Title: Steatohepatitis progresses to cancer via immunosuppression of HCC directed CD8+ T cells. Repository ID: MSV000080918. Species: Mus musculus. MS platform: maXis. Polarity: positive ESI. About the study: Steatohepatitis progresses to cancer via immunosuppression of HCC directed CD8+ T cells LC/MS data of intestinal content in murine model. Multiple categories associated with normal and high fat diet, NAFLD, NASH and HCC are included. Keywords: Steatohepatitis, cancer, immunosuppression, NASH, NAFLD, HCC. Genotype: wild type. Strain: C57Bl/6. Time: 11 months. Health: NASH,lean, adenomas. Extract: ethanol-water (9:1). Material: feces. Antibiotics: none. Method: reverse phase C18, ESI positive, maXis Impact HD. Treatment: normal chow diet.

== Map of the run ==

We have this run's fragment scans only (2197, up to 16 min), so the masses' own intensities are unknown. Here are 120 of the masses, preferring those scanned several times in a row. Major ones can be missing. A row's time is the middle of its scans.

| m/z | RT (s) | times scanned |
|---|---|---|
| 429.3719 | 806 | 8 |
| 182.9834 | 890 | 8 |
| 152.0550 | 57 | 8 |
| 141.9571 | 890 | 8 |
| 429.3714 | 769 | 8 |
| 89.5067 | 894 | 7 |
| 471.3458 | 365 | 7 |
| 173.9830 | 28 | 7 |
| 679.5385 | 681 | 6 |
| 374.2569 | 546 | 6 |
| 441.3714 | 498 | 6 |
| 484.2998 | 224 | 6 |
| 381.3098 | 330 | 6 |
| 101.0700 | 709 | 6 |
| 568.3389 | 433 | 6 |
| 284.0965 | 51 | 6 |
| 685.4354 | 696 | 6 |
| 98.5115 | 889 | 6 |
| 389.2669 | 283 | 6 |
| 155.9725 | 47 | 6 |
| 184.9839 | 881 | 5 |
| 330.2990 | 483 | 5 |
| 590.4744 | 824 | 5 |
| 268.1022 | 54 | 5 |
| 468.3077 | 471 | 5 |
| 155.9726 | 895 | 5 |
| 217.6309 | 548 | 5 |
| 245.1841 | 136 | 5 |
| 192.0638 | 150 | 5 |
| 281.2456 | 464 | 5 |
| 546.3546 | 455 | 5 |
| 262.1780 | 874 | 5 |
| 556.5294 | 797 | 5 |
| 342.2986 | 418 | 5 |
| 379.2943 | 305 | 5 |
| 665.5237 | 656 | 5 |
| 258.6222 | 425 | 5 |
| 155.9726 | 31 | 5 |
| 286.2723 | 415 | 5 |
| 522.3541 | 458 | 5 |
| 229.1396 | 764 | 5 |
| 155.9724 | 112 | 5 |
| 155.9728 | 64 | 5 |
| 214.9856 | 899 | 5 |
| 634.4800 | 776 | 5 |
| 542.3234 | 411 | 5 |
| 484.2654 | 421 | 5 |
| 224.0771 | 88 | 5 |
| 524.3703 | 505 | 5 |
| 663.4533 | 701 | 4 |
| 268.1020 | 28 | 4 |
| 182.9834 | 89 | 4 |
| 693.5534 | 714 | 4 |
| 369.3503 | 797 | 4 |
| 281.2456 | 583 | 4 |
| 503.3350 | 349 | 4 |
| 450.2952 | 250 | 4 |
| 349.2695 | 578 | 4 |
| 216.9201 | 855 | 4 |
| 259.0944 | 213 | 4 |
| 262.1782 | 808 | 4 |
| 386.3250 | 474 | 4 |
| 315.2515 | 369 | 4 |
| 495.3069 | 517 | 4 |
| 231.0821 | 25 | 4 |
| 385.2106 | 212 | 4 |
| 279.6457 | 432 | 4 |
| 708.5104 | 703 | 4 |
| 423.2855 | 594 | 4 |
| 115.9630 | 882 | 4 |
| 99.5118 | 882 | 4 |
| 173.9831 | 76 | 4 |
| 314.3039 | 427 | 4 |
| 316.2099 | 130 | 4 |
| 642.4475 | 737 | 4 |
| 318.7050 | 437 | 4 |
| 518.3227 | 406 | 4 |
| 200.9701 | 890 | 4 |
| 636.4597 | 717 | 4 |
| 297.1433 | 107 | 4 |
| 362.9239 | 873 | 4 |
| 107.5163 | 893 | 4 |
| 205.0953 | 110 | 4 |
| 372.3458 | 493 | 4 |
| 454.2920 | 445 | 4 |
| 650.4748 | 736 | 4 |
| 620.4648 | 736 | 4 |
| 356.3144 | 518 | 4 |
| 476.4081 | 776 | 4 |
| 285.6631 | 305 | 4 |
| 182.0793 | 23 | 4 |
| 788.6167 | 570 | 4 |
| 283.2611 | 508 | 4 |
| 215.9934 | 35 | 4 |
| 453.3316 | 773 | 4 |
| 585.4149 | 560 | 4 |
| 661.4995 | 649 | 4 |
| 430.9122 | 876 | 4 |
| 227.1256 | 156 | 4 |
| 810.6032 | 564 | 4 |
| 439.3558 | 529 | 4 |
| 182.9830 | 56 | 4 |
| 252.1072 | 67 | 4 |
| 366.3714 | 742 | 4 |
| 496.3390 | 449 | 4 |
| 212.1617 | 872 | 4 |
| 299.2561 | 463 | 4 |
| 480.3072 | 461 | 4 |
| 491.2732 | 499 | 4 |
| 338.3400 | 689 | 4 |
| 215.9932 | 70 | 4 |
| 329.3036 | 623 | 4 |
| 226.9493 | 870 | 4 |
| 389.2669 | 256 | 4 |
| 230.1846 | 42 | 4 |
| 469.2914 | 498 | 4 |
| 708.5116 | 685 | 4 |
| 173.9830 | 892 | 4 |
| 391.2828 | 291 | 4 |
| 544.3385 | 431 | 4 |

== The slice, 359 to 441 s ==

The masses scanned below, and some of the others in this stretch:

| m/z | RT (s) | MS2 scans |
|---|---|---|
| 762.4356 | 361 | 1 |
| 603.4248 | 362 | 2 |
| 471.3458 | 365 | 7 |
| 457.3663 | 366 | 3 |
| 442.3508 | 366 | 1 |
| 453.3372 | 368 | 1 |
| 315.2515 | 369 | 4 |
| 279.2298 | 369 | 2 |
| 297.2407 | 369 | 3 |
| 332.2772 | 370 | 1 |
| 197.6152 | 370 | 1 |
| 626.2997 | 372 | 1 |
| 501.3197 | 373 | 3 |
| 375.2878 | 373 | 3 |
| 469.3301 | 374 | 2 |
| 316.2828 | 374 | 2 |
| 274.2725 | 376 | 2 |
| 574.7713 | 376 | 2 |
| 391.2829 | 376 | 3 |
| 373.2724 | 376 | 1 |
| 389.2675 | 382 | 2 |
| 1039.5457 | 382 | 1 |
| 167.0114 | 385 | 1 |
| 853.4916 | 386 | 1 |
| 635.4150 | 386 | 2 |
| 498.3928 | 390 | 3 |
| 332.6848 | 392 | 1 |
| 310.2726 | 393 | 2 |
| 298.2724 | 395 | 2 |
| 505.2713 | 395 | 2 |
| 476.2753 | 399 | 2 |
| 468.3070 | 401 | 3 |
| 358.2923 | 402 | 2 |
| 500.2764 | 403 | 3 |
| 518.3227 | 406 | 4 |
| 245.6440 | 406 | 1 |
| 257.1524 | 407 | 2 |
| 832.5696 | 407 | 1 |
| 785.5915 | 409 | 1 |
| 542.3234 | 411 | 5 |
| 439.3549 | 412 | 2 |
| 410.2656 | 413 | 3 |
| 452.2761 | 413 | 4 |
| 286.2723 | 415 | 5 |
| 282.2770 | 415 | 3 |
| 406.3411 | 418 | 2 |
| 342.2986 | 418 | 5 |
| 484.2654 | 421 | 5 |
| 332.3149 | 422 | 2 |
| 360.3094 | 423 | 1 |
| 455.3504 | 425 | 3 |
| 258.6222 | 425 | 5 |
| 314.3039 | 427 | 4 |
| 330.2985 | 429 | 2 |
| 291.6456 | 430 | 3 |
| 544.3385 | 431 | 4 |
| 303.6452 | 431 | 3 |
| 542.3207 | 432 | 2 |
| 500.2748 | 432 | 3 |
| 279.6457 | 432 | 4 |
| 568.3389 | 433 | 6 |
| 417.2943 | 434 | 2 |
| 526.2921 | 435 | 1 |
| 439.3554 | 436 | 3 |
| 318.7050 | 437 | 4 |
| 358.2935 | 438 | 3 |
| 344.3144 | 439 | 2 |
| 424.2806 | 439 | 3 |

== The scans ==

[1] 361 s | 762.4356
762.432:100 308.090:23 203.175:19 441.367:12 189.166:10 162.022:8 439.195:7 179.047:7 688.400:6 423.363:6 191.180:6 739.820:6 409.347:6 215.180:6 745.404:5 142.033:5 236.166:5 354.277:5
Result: Mass differences fit NH3 to 745.404.

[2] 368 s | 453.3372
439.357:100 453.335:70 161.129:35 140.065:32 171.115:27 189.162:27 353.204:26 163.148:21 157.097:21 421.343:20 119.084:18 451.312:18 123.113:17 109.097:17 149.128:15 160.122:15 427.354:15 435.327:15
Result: Ion formula probably C30H45O3+. Some main peaks are unassigned, so the spectrum may be mixed.

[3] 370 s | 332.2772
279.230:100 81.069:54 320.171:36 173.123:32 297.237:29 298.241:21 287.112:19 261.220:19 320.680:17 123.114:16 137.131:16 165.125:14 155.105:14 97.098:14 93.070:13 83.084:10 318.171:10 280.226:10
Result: Likely formula C18H34O4 ([M+NH4]+, ion C18H38NO4+). A better scan would help confirm this. Estimated probability 0.88.
Annotated peaks: 280.226 = C17H30NO2+ | 279.230 = C18H31O2+ | 261.220 = C18H29O+ | 155.105 = C9H15O2+ | 137.131 = C10H17+ | 93.070 = C7H9+ | 83.084 = C6H11+ | 81.069 = C6H9+

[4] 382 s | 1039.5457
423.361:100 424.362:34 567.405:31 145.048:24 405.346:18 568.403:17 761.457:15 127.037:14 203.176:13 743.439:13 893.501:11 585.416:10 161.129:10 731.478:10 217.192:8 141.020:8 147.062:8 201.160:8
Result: Likely 3-Rha(1-2)Ara(1-2)GluA-22-DDMP Soyasaponenol B (NMR), CC1=C(O)C(=O)CC(OC2CC(C)(C)CC3C4=CCC5C6(C)CCC(OC7OC(C(=O)O)C(O)C(O)C7OC7OCC(O)C(O)C7OC7OC(C)C(O)C(O)C7O)C(C)(CO)C6CCC5(C)C4(C)CCC23C)O1 or a close isomer (C53H82O20, [M+H]+). Estimated probability 0.79. Likely class: Organooxygen compounds.
Annotated peaks: 761.457 = C35H69O17+ | 423.361 = C30H47O+ | 145.048 = C6H9O4+ | 141.020 = C6H5O4+

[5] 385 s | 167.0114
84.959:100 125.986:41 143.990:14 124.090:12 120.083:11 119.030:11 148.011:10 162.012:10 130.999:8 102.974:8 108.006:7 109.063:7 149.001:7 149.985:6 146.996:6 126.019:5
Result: Reads as inorganic or metal-containing ion. Estimated probability 0.80.

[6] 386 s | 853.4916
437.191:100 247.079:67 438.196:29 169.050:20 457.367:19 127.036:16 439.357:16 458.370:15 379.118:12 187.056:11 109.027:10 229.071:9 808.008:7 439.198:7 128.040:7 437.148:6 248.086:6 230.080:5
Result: Likely formula C45H72O15 ([M+H]+, ion C45H73O15+). Estimated probability 0.79. Likely class: Prenol lipids.
Annotated peaks: 457.367 = C30H49O3+ | 439.357 = C30H47O2+ | 379.118 = C22H19O6+ | 247.079 = C10H15O7+ | 229.071 = C10H13O6+ | 169.050 = C8H9O4+ | 109.027 = C6H5O2+

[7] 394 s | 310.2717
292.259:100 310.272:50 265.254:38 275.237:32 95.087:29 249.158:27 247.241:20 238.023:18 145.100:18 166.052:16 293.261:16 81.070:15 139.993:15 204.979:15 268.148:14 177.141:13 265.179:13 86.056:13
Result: The ion is C19H36NO2+. A better scan would help confirm this.

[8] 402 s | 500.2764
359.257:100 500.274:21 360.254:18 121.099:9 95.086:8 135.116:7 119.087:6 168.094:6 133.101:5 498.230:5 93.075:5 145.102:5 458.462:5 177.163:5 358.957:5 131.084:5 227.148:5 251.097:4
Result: lysophosphatidylethanolamine; LPE 20:5; C25H42NO7P; [M+H]+.
Annotated peaks: 500.274 = C25H43NO7P+ (precursor) | 360.254 = C22H34NO3+ | 359.257 = C23H35O3+ | 177.163 = C13H21+ | 145.102 = C11H13+ | 135.116 = C10H15+ | 133.101 = C10H13+ | 131.084 = C10H11+ | 95.086 = C7H11+

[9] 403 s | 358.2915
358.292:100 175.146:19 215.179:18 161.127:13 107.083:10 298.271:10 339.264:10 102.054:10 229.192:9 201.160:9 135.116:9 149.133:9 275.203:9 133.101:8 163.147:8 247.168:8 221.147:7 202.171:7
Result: Ion formula probably C20H40NO4+. The call may need more than this one scan.

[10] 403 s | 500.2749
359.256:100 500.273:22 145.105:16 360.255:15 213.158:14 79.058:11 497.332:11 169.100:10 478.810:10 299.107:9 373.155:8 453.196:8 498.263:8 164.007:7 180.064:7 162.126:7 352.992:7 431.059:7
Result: Ion formula probably C25H43NO7P+. Estimated probability 0.58. Likely class: Glycerophospholipids.
Annotated peaks: 500.273 = C25H43NO7P+ (precursor) | 360.255 = C22H34NO3+ | 359.256 = C23H35O3+ | 299.107 = C14H20O5P+ | 180.064 = C9H10NO3+

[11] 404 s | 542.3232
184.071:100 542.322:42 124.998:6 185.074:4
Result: The ion is C28H49NO7P+. Estimated probability 1.00. Likely class: Glycerophospholipids.
Annotated peaks: 542.322 = C28H49NO7P+ (precursor) | 124.998 = C2H6O4P+

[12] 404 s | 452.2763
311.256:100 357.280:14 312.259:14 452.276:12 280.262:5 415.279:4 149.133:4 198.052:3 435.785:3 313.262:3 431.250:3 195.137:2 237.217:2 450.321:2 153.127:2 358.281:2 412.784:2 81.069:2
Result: Lipid: LPE 16:1 (C21H42NO7P, [M+H]+).
Annotated peaks: 452.276 = C21H43NO7P+ (precursor) | 311.256 = C19H35O3+ | 280.262 = C18H34NO+ | 149.133 = C11H17+

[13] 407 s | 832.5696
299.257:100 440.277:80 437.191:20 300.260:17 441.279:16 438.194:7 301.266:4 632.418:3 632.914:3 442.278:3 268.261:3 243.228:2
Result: Ion formula probably C40H86N3O10S2+. Another ion of the same compound would help confirm this. Estimated probability 0.51.
Annotated peaks: 299.257 = C18H35O3+

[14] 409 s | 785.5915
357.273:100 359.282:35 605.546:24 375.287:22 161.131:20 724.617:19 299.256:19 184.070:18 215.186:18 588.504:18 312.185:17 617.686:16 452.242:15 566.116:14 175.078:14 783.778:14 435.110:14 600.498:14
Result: Ion formula probably C48H81O8+. A better scan would help confirm this. Some main peaks are unassigned, so the spectrum may be mixed.

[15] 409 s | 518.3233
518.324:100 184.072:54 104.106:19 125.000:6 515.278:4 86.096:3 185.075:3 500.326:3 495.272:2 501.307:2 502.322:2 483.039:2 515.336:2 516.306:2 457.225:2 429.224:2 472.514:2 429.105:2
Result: lysophosphatidylcholine; LPC 18:3; C26H48NO7P; [M+H]+.
Annotated peaks: 518.324 = C26H49NO7P+ (precursor) | 184.072 = C5H15NO4P+ | 125.000 = C2H6O4P+ | 104.106 = C5H14NO+ | 86.096 = C5H12N+

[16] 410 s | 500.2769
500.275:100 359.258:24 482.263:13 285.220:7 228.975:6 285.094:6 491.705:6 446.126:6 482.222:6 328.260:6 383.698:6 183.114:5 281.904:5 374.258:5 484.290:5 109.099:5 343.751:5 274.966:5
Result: lysophosphatidylethanolamine; LPE 20:5; C25H42NO7P; [M+H]+.
Annotated peaks: 500.275 = C25H43NO7P+ (precursor) | 482.263 = C25H41NO6P+ | 359.258 = C23H35O3+ | 285.220 = C20H29O+ | 183.114 = C7H20O3P+

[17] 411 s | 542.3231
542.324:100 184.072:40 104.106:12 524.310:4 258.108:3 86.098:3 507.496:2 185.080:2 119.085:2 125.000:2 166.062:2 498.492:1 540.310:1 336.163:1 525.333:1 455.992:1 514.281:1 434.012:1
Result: lysophosphatidylcholine; LPC 20:5; C28H48NO7P; [M+H]+.
Annotated peaks: 542.324 = C28H49NO7P+ (precursor) | 524.310 = C28H47NO6P+ | 258.108 = C8H21NO6P+ | 185.080 = C9H13O4+ | 184.072 = C5H15NO4P+ | 125.000 = C2H6O4P+ | 119.085 = C9H11+ | 104.106 = C5H14NO+ | 86.098 = C5H12N+

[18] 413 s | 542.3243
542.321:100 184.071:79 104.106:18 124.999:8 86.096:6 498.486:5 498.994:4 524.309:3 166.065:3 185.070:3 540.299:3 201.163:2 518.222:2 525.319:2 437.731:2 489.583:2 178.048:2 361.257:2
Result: lysophosphatidylcholine; LPC 20:5; C28H48NO7P; [M+H]+. Double-bond position and branching are not determined.
Annotated peaks: 542.321 = C28H49NO7P+ (precursor) | 524.309 = C28H47NO6P+ | 124.999 = C2H6O4P+ | 104.106 = C5H14NO+ | 86.096 = C5H12N+

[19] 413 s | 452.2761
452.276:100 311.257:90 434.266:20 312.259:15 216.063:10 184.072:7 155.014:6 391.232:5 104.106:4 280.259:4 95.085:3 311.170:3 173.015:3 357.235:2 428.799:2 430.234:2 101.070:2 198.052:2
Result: The ion is C21H43NO7P+. Estimated probability 1.00. Likely class: Glycerophospholipids.
Annotated peaks: 452.276 = C21H43NO7P+ (precursor) | 434.266 = C21H41NO6P+ | 311.257 = C19H35O3+ | 216.063 = C5H15NO6P+ | 184.072 = C5H15NO4P+ | 104.106 = C5H14NO+

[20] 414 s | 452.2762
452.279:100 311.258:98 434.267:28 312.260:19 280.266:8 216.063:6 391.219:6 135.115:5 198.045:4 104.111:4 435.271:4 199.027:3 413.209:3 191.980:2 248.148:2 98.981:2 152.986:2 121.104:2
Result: lysophosphatidylethanolamine; LPE 16:1; C21H42NO7P; [M+H]+.
Annotated peaks: 452.279 = C21H43NO7P+ (precursor) | 434.267 = C21H41NO6P+ | 311.258 = C19H35O3+ | 280.266 = C18H34NO+

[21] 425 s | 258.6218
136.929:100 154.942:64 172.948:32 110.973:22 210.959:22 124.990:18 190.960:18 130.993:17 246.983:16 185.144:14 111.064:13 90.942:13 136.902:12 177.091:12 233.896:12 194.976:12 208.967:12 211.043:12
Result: Reads as inorganic or metal-containing ion. A better scan would help confirm this. Estimated probability 0.78.

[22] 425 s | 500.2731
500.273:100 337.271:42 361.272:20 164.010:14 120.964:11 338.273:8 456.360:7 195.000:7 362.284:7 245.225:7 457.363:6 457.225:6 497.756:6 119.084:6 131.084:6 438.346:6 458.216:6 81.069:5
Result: A weak lead: LPE 18:2, C23H44NO7P, [M+Na]+. A better scan would help confirm this. Estimated probability 0.63.
Annotated peaks: 500.273 = C23H44NNaO7P+ (precursor) | 362.284 = C19H41NO3P+ | 361.272 = C21H38NaO3+ | 81.069 = C6H9+

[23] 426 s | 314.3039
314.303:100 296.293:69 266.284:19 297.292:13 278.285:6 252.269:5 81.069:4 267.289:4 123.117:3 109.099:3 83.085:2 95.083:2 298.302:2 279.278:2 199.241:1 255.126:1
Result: Likely formula C19H39NO2 ([M+H]+, ion C19H40NO2+). Estimated probability 0.71.
Annotated peaks: 314.303 = C19H40NO2+ (precursor) | 296.293 = C19H38NO+ | 278.285 = C19H36N+ | 266.284 = C18H36N+ | 252.269 = C17H34N+ | 123.117 = C9H15+ | 81.069 = C6H9+

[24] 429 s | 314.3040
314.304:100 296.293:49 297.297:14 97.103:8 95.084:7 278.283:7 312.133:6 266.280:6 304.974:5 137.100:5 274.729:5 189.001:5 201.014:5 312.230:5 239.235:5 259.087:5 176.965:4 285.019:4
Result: The ion is C19H40NO2+. Estimated probability 0.92.
Annotated peaks: 314.304 = C19H40NO2+ (precursor) | 296.293 = C19H38NO+ | 278.283 = C19H36N+ | 239.235 = C16H31O+ | 97.103 = C7H13+ | 95.084 = C7H11+
Possible structures for C19H39NO2 [M+H]+ (probability): 13-hydroxynonadecanamide, CCCCCCC(O)CCCCCCCCCCCC(N)=O 0.04 | 12-hydroxynonadecanamide, CCCCCCCC(O)CCCCCCCCCCC(N)=O 0.03 | 11-hydroxynonadecanamide, CCCCCCCCC(O)CCCCCCCCCC(N)=O 0.03 | none of these 0.90

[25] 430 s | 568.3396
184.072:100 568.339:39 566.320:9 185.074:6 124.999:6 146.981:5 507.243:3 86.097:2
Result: The ion is C30H51NO7P+. Estimated probability 0.99.
Annotated peaks: 568.339 = C30H51NO7P+ (precursor) | 184.072 = C5H15NO4P+ | 124.999 = C2H6O4P+

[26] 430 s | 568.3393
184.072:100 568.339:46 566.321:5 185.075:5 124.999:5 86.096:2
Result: The ion is C30H51NO7P+. Estimated probability 0.99. Likely class: Glycerophospholipids.
Annotated peaks: 568.339 = C30H51NO7P+ (precursor) | 184.072 = C5H15NO4P+ | 124.999 = C2H6O4P+

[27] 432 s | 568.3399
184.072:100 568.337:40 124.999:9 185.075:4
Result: The ion is C30H51NO7P+. Estimated probability 0.99. Likely class: Glycerophospholipids.
Annotated peaks: 568.337 = C30H51NO7P+ (precursor) | 184.072 = C5H15NO4P+ | 124.999 = C2H6O4P+

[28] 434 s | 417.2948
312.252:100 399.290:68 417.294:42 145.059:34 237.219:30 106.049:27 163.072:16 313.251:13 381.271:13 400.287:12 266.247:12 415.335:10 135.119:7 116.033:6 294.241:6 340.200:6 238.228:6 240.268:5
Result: Likely formula C21H40N2O6 ([M+H]+, ion C21H41N2O6+). Estimated probability 0.96. Likely class: Carboxylic acids and derivatives.
Annotated peaks: 417.294 = C21H41N2O6+ (precursor) | 381.271 = C21H37N2O4+ | 313.251 = C17H33N2O3+ | 312.252 = C18H34NO3+ | 294.241 = C18H32NO2+ | 266.247 = C17H32NO+ | 240.268 = C16H34N+ | 237.219 = C16H29O+ | 163.072 = C5H11N2O4+ | 145.059 = C5H9N2O3+ | 116.033 = C4H6NO3+ | 106.049 = C3H8NO3+
Possible structures for C21H40N2O6 [M+H]+ (probability): CCCCCCCCCCCCCC(O)CC(=O)NCC(=O)NC(CO)C(=O)O (in silico) 0.20 | CC(C)CCCCCCCCCCC(O)CC(=O)NCC(=O)NC(CO)C(=O)O (in silico) 0.04 | none of these 0.76

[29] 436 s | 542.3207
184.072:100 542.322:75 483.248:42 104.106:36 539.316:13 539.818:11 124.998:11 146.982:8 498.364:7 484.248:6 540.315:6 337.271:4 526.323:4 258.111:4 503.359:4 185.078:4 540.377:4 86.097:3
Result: The ion is C26H50NNaO7P+. Estimated probability 0.97. Likely class: Glycerophospholipids.
Annotated peaks: 542.322 = C26H50NNaO7P+ (precursor) | 483.248 = C23H41NaO7P+ | 146.982 = C2H5NaO4P+ | 104.106 = C5H14NO+

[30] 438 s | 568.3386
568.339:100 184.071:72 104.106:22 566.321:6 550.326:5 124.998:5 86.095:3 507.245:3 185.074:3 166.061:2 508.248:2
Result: Lipid: LPC 22:6 (C30H50NO7P, [M+H]+). Double-bond position and branching are not determined.
Annotated peaks: 568.339 = C30H51NO7P+ (precursor) | 550.326 = C30H49NO6P+ | 184.071 = C5H15NO4P+ | 104.106 = C5H14NO+ | 86.095 = C5H12N+

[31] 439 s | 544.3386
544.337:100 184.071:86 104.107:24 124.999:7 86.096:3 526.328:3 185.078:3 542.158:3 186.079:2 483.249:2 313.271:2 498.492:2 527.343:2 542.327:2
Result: LPC 20:4, C28H50NO7P, [M+H]+; lysophosphatidylcholine by its class-specific fragments.
Annotated peaks: 544.337 = C28H51NO7P+ (precursor) | 184.071 = C5H15NO4P+ | 124.999 = C2H6O4P+ | 104.107 = C5H14NO+

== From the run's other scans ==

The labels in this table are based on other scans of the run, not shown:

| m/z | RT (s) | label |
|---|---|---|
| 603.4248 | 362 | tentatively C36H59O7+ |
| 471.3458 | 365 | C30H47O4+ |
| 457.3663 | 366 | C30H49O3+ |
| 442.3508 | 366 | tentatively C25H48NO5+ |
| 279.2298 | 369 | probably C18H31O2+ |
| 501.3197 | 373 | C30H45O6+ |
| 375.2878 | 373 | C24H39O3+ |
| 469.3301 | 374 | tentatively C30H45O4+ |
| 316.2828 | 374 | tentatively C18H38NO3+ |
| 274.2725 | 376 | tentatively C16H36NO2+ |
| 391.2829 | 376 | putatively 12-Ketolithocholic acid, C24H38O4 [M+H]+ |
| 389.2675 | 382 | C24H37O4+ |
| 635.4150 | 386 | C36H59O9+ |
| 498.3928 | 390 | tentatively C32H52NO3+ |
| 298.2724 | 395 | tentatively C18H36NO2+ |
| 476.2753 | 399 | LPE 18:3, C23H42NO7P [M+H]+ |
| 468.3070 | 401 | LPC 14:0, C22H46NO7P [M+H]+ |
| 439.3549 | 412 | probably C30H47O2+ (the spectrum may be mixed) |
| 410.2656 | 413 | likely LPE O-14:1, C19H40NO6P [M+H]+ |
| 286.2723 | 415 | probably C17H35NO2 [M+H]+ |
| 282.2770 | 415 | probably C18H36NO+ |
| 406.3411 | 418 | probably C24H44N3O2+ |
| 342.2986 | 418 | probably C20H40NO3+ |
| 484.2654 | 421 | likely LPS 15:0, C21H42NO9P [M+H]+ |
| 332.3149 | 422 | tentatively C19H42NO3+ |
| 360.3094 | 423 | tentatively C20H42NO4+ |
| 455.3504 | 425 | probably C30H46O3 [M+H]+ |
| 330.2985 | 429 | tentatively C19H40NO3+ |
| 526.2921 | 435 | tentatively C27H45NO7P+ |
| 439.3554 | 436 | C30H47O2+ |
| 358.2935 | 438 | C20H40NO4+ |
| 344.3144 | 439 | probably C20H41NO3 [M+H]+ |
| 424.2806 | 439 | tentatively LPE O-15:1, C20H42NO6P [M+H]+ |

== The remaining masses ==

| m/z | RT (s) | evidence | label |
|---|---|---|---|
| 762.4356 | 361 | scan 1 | unlabelled |
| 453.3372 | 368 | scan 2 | tentatively C30H45O3+ (the spectrum may be mixed) |
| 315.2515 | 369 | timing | probably [M+H]+ of the molecule that gives 332.2772 (C18H34O4) |
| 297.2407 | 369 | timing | probably [M+H-H2O]+ of the molecule that gives 332.2772 (C18H34O4) |
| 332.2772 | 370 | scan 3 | probably C18H34O4 [M+NH4]+ |
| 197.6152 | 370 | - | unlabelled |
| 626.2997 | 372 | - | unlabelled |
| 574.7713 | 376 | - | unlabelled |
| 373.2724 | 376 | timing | probably [M+H-H2O]+ of the molecule that gives 391.2829 (putatively 12-Ketolithocholic acid) |
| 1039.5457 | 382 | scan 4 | likely 3-Rha(1-2)Ara(1-2)GluA-22-DDMP Soyasaponenol B (NMR) or an isomer, C53H82O20 [M+H]+ |
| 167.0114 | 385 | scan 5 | probably an inorganic or metal-containing ion |
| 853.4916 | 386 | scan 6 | probably C45H72O15 [M+H]+ |
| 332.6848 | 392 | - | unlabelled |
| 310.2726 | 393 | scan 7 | probably C19H36NO2+ |
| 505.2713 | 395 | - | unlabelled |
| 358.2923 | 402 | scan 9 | tentatively C20H40NO4+ |
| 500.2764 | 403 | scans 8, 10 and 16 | LPE 20:5, C25H42NO7P [M+H]+ |
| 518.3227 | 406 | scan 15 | LPC 18:3, C26H48NO7P [M+H]+ |
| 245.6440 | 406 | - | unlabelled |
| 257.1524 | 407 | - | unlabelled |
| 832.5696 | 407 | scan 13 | tentatively C40H86N3O10S2+ |
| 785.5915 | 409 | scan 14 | tentatively C48H81O8+ (the spectrum may be mixed) |
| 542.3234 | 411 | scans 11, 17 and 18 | LPC 20:5, C28H48NO7P [M+H]+ |
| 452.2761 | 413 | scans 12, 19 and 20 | LPE 16:1, C21H42NO7P [M+H]+ |
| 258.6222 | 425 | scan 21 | probably an inorganic or metal-containing ion |
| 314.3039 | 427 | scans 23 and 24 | probably C19H39NO2 [M+H]+ |
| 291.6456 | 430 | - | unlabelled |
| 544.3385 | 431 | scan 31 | LPC 20:4, C28H50NO7P [M+H]+ |
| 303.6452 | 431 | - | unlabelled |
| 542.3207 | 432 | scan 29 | C26H50NNaO7P+ |
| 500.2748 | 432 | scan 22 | tentatively LPE 18:2, C23H44NO7P [M+Na]+ |
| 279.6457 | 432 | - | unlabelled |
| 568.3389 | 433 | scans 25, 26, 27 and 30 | LPC 22:6, C30H50NO7P [M+H]+ |
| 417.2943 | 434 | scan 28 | probably C21H40N2O6 [M+H]+ |
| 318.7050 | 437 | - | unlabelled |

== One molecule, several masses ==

- At 370 s, 3 masses probably come from one molecule, C18H34O4: 332.2772 [M+NH4]+, 315.2515 [M+H]+ and 297.2407 [M+H-H2O]+.
- At 376 s, 2 masses probably come from one molecule, putatively 12-Ketolithocholic acid (C24H38O4): 391.2829 [M+H]+ and 373.2724 [M+H-H2O]+.